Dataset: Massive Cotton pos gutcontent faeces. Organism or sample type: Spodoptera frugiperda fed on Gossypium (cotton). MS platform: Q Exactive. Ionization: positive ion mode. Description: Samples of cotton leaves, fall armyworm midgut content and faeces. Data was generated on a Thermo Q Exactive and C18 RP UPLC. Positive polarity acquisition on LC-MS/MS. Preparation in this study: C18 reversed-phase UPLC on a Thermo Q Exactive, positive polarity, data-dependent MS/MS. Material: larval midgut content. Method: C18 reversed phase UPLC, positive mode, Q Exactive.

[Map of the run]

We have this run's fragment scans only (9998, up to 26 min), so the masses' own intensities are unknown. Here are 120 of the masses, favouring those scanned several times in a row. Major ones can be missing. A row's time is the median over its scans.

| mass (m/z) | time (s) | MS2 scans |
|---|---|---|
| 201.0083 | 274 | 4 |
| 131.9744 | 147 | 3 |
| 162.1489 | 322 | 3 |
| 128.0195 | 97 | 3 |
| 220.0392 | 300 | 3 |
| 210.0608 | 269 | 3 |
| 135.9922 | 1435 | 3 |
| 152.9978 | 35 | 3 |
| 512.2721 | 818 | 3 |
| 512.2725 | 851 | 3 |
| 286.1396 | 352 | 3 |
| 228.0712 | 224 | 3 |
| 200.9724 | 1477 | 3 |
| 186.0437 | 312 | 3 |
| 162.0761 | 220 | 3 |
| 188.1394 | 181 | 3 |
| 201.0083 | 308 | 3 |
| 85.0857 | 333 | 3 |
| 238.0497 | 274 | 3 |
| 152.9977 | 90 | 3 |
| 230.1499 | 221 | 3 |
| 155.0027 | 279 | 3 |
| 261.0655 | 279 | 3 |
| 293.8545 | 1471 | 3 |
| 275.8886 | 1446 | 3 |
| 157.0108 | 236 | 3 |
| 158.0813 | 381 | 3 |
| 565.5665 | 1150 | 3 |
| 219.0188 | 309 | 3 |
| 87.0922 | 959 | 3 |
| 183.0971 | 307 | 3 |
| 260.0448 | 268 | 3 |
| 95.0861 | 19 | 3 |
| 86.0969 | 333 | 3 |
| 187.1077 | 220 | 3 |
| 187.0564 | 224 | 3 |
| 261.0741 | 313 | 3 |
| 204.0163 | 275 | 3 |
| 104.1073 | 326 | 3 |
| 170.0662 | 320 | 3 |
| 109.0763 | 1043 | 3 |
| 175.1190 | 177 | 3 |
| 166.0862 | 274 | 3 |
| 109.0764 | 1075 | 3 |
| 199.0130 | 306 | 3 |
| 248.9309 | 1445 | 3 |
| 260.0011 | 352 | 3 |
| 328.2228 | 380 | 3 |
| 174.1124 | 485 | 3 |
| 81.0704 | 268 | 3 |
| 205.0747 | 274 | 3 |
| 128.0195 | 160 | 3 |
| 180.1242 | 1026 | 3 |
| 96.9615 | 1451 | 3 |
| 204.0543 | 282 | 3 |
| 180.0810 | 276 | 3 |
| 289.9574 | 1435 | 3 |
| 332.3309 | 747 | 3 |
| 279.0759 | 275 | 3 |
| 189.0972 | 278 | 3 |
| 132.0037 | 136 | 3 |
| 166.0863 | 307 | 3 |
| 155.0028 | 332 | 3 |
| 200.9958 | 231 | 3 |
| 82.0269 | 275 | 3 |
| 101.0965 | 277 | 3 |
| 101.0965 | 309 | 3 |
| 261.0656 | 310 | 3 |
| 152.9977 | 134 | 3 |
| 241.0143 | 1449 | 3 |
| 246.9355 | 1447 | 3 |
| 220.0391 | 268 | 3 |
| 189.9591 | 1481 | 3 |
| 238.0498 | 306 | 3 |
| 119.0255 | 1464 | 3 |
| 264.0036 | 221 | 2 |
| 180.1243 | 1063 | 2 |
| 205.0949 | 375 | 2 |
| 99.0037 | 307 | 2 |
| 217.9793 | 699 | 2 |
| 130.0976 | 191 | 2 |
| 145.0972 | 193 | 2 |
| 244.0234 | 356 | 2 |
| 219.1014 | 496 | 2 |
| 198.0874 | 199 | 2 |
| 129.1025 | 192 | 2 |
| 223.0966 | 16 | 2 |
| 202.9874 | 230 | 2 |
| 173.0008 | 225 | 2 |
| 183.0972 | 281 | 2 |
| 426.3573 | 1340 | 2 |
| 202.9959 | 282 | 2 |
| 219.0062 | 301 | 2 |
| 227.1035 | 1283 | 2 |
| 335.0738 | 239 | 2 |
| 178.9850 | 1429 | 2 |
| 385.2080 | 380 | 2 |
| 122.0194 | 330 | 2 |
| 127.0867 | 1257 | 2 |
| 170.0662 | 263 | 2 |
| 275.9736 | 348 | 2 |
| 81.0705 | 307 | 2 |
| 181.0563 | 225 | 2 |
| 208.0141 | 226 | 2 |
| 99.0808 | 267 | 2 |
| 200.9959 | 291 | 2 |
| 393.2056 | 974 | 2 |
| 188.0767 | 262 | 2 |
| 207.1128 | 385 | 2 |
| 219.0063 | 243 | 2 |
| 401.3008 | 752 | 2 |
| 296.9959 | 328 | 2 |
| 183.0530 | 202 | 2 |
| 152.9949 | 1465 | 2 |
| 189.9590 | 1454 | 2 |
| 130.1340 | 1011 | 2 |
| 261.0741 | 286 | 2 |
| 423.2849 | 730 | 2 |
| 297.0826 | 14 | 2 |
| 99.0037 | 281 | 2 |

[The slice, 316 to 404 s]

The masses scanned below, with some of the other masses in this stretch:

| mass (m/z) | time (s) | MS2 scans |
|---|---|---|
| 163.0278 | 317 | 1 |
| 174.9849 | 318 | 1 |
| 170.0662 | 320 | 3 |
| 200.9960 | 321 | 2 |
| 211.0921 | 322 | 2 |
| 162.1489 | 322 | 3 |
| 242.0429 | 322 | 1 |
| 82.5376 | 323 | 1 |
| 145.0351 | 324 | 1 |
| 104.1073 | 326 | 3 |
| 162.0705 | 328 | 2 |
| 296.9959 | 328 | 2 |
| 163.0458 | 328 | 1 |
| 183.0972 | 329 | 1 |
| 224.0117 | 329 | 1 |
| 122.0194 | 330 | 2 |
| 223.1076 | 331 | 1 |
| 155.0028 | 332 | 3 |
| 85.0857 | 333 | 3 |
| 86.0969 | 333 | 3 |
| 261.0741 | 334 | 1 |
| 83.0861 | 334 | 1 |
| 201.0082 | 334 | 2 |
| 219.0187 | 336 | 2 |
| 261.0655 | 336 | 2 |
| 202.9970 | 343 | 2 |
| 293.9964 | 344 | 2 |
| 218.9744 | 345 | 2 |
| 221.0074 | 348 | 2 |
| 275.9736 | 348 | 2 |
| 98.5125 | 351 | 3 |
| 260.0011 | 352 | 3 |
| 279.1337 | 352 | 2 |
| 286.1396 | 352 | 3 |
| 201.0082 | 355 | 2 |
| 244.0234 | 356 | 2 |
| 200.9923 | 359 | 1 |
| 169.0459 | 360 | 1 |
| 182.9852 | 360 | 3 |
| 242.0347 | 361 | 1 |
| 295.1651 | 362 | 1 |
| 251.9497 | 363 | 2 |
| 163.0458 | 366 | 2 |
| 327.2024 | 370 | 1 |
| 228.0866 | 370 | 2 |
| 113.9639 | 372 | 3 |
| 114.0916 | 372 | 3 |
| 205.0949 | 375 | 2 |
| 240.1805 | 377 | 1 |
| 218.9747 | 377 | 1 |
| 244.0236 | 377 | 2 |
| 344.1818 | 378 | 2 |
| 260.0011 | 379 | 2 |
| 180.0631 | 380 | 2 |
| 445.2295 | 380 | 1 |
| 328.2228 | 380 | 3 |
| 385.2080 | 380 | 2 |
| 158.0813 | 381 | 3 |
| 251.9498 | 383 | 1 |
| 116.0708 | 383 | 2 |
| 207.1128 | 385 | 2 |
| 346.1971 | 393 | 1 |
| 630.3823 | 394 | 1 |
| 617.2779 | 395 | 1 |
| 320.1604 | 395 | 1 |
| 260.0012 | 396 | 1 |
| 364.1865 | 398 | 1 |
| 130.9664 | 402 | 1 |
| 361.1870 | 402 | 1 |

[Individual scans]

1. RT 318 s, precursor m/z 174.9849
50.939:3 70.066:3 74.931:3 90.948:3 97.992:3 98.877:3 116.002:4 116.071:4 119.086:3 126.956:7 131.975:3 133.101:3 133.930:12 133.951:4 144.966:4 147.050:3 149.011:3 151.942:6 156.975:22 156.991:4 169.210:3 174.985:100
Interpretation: Reads as inorganic or metal-containing ion. A better scan would help confirm this.

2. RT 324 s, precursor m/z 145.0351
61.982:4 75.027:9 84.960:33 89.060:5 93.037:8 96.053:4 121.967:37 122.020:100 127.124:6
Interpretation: Not annotated.

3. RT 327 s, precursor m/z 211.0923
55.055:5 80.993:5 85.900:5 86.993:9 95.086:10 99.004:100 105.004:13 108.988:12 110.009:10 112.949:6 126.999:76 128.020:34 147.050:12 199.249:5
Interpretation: Fragments with one fitting formula: 95.086 C7H11+, 55.055 C4H7+.

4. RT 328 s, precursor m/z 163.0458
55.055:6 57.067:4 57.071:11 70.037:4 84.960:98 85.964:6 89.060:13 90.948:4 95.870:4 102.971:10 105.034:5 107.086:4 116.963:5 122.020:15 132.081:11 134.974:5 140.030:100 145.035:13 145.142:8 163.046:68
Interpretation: Precursor loses H2O to 145.035.

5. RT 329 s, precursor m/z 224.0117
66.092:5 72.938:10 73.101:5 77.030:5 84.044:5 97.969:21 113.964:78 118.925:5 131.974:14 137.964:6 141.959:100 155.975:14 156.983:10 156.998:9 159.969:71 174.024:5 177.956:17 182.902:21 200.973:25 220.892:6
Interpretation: Reads as inorganic or metal-containing ion.

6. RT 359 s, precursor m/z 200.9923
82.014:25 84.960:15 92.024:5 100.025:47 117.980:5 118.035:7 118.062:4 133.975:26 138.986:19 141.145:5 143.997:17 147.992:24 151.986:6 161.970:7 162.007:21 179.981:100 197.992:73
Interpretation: Reads as inorganic or metal-containing ion. A better scan would help confirm this.

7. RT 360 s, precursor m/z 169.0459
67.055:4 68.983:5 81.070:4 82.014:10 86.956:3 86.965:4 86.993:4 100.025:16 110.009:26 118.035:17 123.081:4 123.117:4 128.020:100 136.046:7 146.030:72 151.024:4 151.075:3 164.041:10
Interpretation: Reads as magnesium adduct ion (MgC5H9N2O3+).

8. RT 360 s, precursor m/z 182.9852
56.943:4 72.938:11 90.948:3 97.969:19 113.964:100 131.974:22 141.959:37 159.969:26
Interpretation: Reads as inorganic or metal-containing ion.

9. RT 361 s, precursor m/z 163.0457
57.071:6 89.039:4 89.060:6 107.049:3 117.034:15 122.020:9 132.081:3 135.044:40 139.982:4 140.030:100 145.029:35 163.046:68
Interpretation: No annotation.

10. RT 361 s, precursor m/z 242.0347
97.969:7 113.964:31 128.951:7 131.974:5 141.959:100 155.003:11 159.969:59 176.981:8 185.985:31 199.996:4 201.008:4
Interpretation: Reads as inorganic or metal-containing ion.

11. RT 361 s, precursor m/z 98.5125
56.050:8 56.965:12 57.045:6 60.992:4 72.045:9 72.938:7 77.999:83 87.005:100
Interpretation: Unassigned.

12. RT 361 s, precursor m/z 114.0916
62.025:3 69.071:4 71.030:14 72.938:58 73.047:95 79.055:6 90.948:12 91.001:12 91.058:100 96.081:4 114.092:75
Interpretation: Ion formula probably C6H12NO+. The call may need more than this one scan. Some main peaks are unassigned, so the spectrum may be mixed.

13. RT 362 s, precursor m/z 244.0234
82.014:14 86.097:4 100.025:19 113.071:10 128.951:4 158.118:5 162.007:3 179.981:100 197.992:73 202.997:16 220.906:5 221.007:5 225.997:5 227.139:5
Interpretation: Not annotated.

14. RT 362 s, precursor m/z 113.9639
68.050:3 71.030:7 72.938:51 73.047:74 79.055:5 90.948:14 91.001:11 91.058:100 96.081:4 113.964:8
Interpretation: Reads as iron adduct ion (FeC2H4NO+). A better scan would help confirm this.

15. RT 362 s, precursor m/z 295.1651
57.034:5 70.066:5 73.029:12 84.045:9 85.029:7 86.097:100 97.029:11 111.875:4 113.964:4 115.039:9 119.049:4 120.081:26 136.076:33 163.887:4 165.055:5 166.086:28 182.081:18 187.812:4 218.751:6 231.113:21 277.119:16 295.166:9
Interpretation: [M+H]+ of C15H22N2O4; probably Ile-Tyr, CCC(C)C(N)C(=O)NC(Cc1ccc(O)cc1)C(=O)O or a near isomer. Likely class: Carboxylic acids and derivatives.
Peak formulas, by exact mass: m/z 57.034 C3H5O+; m/z 70.066 C4H8N+; m/z 73.029 C3H5O2+; m/z 84.045 C4H6NO+; m/z 85.029 C4H5O2+; m/z 86.097 C5H12N+; m/z 97.029 C5H5O2+; m/z 115.039 C5H7O3+; m/z 120.081 C8H10N+; m/z 136.076 C8H10NO+; m/z 165.055 C9H9O3+; m/z 166.086 C9H12NO2+; m/z 182.081 C9H12NO3+; m/z 231.113 C13H15N2O2+; m/z 295.166 precursor

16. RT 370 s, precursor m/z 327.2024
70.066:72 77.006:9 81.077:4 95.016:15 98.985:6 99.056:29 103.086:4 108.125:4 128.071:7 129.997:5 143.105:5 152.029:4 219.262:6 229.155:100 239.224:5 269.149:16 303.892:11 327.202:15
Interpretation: Fragments with one fitting formula: 128.071 C6H10NO2+, 99.056 C4H7N2O+, 70.066 C4H8N+. Candidate ion formulas, none certain: C15H27N4O4+ 0.36.

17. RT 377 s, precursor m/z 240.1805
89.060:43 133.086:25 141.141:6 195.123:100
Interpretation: Ion formula probably C10H26NO5+.
Peak formulas, by exact mass: m/z 89.060 C4H9O2+; m/z 195.123 C8H19O5+ (C2H7N lost)
Structure candidates for C10H22O5 [M+NH4]+, most likely first: 3,6,9,12-Tetraoxatetradecan-1-ol, CCOCCOCCOCCOCCO: 40%; none of these: 60%

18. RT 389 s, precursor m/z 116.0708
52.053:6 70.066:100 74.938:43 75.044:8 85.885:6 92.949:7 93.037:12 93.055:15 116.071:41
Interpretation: The ion is C5H10NO2+. Likely class: Carboxylic acids and derivatives. Possibly formed in the source.
Peak formulas, by exact mass: m/z 70.066 C4H8N+ (CH2O2 lost); m/z 75.044 C3H7O2+ (C2H3N lost); m/z 116.071 precursor

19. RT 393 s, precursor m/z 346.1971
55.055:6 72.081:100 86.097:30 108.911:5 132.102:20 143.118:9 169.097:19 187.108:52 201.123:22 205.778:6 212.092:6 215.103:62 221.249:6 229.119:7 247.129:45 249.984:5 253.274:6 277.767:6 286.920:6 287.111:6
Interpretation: Ion C15H28N3O6+, likely [M+H]+ of C15H27N3O6; structure open. Likely class: Polypeptides.
Peak formulas, by exact mass: m/z 55.055 C4H7+; m/z 72.081 C4H10N+; m/z 86.097 C5H12N+; m/z 132.102 C6H14NO2+; m/z 143.118 C7H15N2O+; m/z 169.097 C8H13N2O2+; m/z 187.108 C8H15N2O3+; m/z 201.123 C9H17N2O3+; m/z 212.092 C10H14NO4+; m/z 215.103 C9H15N2O4+; m/z 229.119 C10H17N2O4+; m/z 247.129 C10H19N2O5+ (C5H9NO lost)
Structure candidates for C15H27N3O6 [M+H]+, most likely first: Val-Asp-Ile, CCC(C)C(NC(=O)C(CC(=O)O)NC(=O)C(N)C(C)C)C(=O)O: 9%; Val-Asp-Leu, CC(C)CC(NC(=O)C(CC(=O)O)NC(=O)C(N)C(C)C)C(=O)O: 7%; none of these: 84%

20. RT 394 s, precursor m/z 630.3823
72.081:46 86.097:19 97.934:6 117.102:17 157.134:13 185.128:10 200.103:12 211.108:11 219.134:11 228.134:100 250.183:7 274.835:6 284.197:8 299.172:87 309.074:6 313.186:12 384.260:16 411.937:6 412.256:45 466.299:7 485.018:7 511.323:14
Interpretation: Ion formula probably C28H52N7O9+.
Peak formulas, by exact mass: m/z 72.081 C4H10N+; m/z 86.097 C5H12N+; m/z 117.102 C5H13N2O+; m/z 157.134 C8H17N2O+; m/z 200.103 C8H14N3O3+; m/z 211.108 C10H15N2O3+; m/z 228.134 C10H18N3O3+; m/z 284.197 C14H26N3O3+; m/z 309.074 C14H9N6O3+; m/z 313.186 C13H29O8+; m/z 384.260 C17H38NO8+; m/z 466.299 C18H40N7O7+

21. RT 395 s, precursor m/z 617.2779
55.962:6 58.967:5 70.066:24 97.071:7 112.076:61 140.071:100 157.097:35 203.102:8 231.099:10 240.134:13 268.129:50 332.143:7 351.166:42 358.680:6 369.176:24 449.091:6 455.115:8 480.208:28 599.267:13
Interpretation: Ion C25H41N6O12+, likely [M+H]+ of C25H40N6O12; structure open. Likely class: Polypeptides.
Peak formulas, by exact mass: m/z 70.066 C4H8N+; m/z 112.076 C6H10NO+; m/z 140.071 C7H10NO2+; m/z 157.097 C7H13N2O2+; m/z 231.099 C9H15N2O5+; m/z 240.134 C9H16N6O2+•; m/z 268.129 C12H18N3O4+; m/z 332.143 C8H22N5O9+; m/z 369.176 C15H29O10+; m/z 449.091 C13H17N6O12+; m/z 599.267 C25H39N6O11+ (H2O lost)
Structure candidates for C25H40N6O12 [M+H]+, most likely first: CC(=O)N1CCCC1C(=O)NC(CCC(N)=O)C(=O)NC(C(=O)NC(CCC(=O)O)C(=O)NC(C(=O)O)C(C)O)C(C)O (in silico): 19%; none of these: 81%

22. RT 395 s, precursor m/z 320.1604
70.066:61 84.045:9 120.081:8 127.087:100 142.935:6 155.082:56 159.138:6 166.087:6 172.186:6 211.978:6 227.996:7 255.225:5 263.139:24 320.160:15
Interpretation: [M+H]+ of C16H21N3O4; probably Gly-Pro-Phe, NCC(=O)N1CCCC1C(=O)NC(Cc1ccccc1)C(=O)O or a near isomer. Likely class: Polypeptides.
Peak formulas, by exact mass: m/z 70.066 C4H8N+; m/z 84.045 C4H6NO+; m/z 120.081 C8H10N+; m/z 127.087 C6H11N2O+; m/z 155.082 C7H11N2O2+; m/z 166.087 C9H12NO2+; m/z 263.139 C14H19N2O3+ (C2H3NO lost); m/z 320.160 precursor

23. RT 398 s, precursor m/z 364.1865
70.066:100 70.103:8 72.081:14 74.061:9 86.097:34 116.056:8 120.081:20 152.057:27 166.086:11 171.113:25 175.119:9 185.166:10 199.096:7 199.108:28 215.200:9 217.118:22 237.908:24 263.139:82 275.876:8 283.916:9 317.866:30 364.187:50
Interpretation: [M+H]+ of C18H25N3O5; a weak lead is Thr-Pro-Phe, CC(O)C(N)C(=O)N1CCCC1C(=O)NC(Cc1ccccc1)C(=O)O or something close to it. Likely class: Polypeptides.
Peak formulas, by exact mass: m/z 70.066 C4H8N+; m/z 72.081 C4H10N+; m/z 74.061 C3H8NO+; m/z 86.097 C5H12N+; m/z 120.081 C8H10N+; m/z 166.086 C9H12NO2+; m/z 171.113 C8H15N2O2+; m/z 185.166 C10H21N2O+; m/z 199.108 C9H15N2O3+; m/z 217.118 C9H17N2O4+; m/z 263.139 C14H19N2O3+; m/z 364.187 precursor

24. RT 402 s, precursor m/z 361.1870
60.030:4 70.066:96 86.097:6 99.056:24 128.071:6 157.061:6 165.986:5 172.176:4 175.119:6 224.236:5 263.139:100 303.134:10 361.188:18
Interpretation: Ion C18H25N4O4+, likely [M+H]+ of C18H24N4O4; structure open.
Peak formulas, by exact mass: m/z 70.066 C4H8N+; m/z 86.097 C5H12N+; m/z 99.056 C4H7N2O+; m/z 128.071 C6H10NO2+; m/z 157.061 C6H9N2O3+; m/z 263.139 C14H19N2O3+ (C4H6N2O lost); m/z 303.134 C16H19N2O4+ (C2H6N2 lost); m/z 361.188 precursor

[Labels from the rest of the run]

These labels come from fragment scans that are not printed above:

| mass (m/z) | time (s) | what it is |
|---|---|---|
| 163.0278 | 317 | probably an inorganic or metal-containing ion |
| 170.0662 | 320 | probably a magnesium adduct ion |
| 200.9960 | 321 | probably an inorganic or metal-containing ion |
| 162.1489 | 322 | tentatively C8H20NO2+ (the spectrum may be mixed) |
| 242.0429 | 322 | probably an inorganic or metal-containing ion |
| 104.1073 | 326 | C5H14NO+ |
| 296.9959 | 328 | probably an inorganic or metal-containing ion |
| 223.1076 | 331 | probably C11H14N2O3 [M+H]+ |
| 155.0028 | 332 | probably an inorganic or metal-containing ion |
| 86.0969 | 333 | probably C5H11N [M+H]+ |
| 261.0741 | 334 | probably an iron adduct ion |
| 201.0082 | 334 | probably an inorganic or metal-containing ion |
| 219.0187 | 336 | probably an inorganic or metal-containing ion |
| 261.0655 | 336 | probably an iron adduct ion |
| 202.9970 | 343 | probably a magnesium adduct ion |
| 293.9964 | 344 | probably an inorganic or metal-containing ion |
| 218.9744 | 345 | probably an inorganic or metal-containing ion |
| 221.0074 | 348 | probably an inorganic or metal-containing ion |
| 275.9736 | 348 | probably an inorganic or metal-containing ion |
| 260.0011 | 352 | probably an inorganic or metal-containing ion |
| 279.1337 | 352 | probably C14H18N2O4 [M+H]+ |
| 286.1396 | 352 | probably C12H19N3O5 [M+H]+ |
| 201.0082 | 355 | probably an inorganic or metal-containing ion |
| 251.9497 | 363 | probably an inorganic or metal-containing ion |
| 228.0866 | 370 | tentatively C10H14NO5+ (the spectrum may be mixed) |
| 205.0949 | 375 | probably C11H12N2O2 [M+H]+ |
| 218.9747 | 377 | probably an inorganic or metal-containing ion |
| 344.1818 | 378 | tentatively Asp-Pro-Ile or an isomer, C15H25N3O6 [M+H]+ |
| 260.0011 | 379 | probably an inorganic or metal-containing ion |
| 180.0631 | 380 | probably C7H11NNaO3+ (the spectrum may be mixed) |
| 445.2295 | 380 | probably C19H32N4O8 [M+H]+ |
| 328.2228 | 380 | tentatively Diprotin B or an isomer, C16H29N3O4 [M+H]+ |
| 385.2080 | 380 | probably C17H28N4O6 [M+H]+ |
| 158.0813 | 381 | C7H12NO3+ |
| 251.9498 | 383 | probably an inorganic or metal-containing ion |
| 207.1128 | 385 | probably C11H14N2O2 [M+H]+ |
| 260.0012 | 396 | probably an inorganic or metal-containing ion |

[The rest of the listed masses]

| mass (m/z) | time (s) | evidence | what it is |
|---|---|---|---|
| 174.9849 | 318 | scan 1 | probably an inorganic or metal-containing ion |
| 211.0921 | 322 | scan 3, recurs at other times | unknown (perhaps background, or a peak's tail) |
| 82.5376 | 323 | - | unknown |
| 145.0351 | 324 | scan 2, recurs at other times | unknown (perhaps background, or a peak's tail) |
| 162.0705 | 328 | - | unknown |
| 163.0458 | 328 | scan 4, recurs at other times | unknown (perhaps background, or a peak's tail) |
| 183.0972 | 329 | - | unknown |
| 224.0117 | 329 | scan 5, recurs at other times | probably an inorganic or metal-containing ion (perhaps background, or a peak's tail) |
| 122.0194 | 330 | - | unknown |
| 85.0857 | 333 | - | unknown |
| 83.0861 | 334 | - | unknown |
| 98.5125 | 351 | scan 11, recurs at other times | unknown (perhaps background, or a peak's tail) |
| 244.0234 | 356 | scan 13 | unknown |
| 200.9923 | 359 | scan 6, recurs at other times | probably an inorganic or metal-containing ion (perhaps background, or a peak's tail) |
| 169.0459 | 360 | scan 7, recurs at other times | probably a magnesium adduct ion (perhaps background, or a peak's tail) |
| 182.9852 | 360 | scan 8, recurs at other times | probably an inorganic or metal-containing ion (perhaps background, or a peak's tail) |
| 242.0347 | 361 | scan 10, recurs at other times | probably an inorganic or metal-containing ion (perhaps background, or a peak's tail) |
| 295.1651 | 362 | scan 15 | likely Ile-Tyr or an isomer, C15H22N2O4 [M+H]+ |
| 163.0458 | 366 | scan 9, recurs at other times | unknown (perhaps background, or a peak's tail) |
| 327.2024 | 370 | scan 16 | unknown |
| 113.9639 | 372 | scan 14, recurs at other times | probably an iron adduct ion (perhaps background, or a peak's tail) |
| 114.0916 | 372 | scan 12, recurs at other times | tentatively C6H12NO+ (the spectrum may be mixed) (perhaps background, or a peak's tail) |
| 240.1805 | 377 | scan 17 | tentatively C10H26NO5+ |
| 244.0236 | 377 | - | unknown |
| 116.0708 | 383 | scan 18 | C5H10NO2+ |
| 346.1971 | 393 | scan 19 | probably C15H27N3O6 [M+H]+ |
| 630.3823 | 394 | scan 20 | tentatively C28H52N7O9+ |
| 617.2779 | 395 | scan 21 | probably C25H40N6O12 [M+H]+ |
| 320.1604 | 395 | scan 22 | likely Gly-Pro-Phe or an isomer, C16H21N3O4 [M+H]+ |
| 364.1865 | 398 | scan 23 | tentatively Thr-Pro-Phe or an isomer, C18H25N3O5 [M+H]+ |
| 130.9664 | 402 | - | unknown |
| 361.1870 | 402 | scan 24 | probably C18H24N4O4 [M+H]+ |